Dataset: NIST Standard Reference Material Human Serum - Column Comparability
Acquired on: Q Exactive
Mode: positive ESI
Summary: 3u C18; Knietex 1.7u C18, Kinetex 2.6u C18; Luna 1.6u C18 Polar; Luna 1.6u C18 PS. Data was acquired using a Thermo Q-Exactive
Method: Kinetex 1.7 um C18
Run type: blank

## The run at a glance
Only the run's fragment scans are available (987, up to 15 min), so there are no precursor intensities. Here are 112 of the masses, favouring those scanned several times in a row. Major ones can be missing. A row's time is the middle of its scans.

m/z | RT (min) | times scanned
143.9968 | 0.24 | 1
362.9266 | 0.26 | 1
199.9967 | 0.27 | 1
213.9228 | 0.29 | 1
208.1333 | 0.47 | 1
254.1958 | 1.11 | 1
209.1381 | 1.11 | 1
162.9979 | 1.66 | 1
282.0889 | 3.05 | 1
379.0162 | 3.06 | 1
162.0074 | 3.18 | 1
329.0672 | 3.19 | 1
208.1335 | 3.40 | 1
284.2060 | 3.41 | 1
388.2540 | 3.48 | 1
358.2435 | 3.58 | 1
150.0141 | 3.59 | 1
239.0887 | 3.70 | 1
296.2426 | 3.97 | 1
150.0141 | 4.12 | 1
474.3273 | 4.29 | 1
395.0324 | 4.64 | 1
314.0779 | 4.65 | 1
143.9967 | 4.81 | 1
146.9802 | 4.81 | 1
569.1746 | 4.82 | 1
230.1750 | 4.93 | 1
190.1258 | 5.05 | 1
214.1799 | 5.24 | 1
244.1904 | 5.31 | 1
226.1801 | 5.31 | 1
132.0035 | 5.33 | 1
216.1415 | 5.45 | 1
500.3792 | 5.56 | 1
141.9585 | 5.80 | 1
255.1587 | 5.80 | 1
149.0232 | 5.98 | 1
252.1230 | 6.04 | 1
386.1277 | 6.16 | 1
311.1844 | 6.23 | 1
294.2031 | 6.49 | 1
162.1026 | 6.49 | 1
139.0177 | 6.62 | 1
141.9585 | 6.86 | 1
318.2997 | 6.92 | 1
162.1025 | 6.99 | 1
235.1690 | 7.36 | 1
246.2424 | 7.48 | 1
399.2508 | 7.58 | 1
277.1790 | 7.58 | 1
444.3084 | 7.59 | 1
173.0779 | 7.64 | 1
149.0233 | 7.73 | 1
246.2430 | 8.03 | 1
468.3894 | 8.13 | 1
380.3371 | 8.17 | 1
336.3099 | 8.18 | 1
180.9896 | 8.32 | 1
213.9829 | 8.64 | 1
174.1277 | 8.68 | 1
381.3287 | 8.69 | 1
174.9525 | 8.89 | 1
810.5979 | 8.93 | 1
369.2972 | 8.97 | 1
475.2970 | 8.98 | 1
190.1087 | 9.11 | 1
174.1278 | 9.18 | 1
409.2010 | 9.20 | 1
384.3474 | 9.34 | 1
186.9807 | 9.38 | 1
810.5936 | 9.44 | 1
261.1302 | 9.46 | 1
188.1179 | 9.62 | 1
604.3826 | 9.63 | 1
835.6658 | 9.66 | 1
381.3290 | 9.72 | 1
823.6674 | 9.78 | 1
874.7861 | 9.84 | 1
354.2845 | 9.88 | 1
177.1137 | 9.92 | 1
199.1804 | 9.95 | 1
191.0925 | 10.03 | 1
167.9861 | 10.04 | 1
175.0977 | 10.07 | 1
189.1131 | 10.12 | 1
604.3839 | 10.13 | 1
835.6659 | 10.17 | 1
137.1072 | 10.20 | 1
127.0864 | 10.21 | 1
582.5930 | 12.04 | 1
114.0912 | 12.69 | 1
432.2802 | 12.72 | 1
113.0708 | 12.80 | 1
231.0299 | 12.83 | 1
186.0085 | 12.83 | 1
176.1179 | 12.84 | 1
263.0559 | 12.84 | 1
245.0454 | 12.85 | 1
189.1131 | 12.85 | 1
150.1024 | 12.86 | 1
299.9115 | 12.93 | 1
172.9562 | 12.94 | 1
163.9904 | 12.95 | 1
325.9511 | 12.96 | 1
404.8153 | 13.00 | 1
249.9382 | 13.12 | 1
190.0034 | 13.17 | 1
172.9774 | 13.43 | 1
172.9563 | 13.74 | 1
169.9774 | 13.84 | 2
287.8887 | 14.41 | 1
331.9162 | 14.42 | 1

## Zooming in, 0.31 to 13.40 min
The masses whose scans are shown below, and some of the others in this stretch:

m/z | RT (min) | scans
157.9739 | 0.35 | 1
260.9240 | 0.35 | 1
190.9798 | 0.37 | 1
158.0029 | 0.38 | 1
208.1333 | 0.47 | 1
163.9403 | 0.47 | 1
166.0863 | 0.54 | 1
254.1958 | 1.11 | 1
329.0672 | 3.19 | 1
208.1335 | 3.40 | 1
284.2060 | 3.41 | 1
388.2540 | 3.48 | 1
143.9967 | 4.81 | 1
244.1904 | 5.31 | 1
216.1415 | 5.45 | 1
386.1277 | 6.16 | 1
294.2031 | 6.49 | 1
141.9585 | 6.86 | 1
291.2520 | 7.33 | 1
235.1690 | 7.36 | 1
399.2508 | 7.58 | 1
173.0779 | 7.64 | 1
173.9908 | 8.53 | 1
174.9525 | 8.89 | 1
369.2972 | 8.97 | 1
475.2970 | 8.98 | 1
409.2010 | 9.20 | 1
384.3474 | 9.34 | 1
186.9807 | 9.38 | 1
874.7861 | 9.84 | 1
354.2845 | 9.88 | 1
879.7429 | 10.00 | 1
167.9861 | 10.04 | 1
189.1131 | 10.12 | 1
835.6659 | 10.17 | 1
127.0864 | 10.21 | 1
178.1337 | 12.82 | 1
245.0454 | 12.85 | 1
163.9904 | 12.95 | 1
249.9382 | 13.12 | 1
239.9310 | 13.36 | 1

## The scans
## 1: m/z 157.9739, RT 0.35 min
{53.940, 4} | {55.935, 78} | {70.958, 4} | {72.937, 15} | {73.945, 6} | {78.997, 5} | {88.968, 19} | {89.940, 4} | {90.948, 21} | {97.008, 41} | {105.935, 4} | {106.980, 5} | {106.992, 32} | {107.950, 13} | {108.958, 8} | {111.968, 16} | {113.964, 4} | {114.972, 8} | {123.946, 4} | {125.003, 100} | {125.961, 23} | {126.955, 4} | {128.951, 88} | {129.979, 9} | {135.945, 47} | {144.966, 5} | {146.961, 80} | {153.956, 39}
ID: Likely inorganic or metal-containing ion.

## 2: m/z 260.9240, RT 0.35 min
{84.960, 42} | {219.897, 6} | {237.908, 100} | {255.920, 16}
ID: Likely inorganic or metal-containing ion.

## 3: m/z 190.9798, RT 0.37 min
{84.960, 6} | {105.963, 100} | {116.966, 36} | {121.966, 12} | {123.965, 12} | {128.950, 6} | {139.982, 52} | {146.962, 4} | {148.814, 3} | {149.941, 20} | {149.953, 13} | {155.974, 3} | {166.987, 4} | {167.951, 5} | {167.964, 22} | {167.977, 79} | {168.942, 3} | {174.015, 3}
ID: Likely inorganic or metal-containing ion.

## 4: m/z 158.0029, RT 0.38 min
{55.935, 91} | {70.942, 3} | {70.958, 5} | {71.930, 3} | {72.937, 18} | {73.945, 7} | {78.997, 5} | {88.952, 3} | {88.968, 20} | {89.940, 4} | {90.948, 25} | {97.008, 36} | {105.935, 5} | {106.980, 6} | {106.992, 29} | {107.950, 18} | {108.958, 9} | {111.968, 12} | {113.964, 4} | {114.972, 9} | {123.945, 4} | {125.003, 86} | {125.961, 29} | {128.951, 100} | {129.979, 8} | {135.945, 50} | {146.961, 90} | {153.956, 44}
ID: Likely inorganic or metal-containing ion.

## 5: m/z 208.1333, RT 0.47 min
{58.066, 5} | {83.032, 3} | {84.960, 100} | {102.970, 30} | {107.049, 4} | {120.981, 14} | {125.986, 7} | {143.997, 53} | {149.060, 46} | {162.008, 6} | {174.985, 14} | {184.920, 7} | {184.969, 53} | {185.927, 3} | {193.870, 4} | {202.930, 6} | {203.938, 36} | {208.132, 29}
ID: Mass differences fit C3H9N to 149.060. Best ion formula, uncertain: C12H18NO2+. Some main peaks are unassigned, so the spectrum may be mixed.

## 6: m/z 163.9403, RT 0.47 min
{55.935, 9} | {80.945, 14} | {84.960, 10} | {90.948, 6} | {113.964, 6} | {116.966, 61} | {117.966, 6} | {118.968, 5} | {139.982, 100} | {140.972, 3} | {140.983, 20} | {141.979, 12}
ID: Likely inorganic or metal-containing ion.

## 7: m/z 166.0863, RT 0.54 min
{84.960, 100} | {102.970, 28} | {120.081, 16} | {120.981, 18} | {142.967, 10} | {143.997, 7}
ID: Mass differences fit CH2O2 to 120.081. Ion formula C9H12NO2+; adduct and structure open. Some main peaks are unassigned, so the spectrum may be mixed.

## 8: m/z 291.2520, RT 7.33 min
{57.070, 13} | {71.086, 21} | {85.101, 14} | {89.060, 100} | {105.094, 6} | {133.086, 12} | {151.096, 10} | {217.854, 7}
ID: [M+H]+ of C16H34O4; probably 2-[2-(2-decoxyethoxy)ethoxy]ethanol, CCCCCCCCCCOCCOCCOCCO or a near isomer. Class: Organooxygen compounds.

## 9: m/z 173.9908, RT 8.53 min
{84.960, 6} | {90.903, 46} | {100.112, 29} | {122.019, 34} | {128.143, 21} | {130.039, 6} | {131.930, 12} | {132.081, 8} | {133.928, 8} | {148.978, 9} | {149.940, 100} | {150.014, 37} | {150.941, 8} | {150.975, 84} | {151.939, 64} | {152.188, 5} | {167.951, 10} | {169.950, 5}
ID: Likely inorganic or metal-containing ion.

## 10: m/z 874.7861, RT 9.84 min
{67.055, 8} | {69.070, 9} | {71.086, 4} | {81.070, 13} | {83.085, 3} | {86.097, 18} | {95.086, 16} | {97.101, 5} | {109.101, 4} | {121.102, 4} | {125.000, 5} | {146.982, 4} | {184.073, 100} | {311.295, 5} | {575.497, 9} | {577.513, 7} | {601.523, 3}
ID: Formula: undetermined. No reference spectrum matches.

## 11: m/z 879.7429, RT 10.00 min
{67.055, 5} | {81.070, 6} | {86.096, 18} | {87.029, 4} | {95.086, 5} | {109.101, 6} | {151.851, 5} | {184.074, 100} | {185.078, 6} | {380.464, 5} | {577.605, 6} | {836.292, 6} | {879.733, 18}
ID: Formula: undetermined. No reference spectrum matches.

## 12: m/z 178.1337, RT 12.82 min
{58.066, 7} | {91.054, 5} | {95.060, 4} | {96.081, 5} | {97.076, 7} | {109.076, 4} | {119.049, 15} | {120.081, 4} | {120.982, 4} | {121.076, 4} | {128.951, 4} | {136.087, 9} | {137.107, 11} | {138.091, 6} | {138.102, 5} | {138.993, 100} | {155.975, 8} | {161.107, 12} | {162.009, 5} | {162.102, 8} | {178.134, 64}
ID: Mass differences fit NH3 to 161.107. Ion formula C10H16N3+; adduct and structure open. This ion alone may not settle the call.

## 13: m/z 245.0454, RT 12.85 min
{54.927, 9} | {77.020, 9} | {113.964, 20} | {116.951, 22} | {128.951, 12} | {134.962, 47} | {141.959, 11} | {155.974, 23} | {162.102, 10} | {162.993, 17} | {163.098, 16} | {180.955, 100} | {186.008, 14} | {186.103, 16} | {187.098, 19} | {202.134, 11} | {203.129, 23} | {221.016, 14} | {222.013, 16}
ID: Formula: undetermined. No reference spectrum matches.

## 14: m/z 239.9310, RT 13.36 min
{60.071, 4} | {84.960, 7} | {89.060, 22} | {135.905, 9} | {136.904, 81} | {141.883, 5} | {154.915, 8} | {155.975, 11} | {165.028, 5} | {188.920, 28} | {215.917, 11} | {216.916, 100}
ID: Likely inorganic or metal-containing ion.

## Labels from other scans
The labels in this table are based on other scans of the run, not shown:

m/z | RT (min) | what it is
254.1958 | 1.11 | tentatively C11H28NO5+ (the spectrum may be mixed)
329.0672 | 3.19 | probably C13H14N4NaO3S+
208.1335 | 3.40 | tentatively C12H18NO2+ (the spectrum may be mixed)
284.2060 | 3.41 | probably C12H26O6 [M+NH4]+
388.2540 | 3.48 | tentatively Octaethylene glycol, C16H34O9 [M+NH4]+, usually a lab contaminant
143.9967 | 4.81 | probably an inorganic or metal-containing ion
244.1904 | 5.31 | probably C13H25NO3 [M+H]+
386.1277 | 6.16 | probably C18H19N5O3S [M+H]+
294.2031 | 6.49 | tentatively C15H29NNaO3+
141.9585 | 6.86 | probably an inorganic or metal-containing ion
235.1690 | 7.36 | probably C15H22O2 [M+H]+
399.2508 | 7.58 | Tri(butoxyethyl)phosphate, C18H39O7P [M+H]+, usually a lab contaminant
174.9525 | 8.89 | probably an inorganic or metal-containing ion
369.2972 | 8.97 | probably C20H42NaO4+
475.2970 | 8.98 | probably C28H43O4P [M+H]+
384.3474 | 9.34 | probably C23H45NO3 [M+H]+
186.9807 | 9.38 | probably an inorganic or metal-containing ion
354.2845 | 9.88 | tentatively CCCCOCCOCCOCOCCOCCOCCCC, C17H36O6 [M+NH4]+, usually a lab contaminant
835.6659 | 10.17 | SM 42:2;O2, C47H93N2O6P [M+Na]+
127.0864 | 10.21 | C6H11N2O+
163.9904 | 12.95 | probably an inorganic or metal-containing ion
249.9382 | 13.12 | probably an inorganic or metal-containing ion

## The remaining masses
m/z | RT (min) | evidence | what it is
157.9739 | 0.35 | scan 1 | probably an inorganic or metal-containing ion
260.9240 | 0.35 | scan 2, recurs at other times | probably an inorganic or metal-containing ion (perhaps background, or a peak's tail)
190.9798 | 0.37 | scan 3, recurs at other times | probably an inorganic or metal-containing ion (perhaps background, or a peak's tail)
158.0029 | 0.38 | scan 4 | probably an inorganic or metal-containing ion
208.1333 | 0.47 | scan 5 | tentatively C12H18NO2+ (the spectrum may be mixed)
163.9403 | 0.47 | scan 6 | probably an inorganic or metal-containing ion
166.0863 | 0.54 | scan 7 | probably C9H12NO2+ (the spectrum may be mixed)
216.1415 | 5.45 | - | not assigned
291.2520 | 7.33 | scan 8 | likely 2-[2-(2-decoxyethoxy)ethoxy]ethanol or an isomer, C16H34O4 [M+H]+, usually a lab contaminant
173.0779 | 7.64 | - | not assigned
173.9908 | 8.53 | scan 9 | probably an inorganic or metal-containing ion
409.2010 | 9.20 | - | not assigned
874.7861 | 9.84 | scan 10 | not assigned
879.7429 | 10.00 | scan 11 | not assigned
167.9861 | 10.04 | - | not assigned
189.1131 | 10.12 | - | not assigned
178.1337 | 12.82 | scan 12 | probably C10H16N3+
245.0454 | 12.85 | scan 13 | not assigned
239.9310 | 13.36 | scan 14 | probably an inorganic or metal-containing ion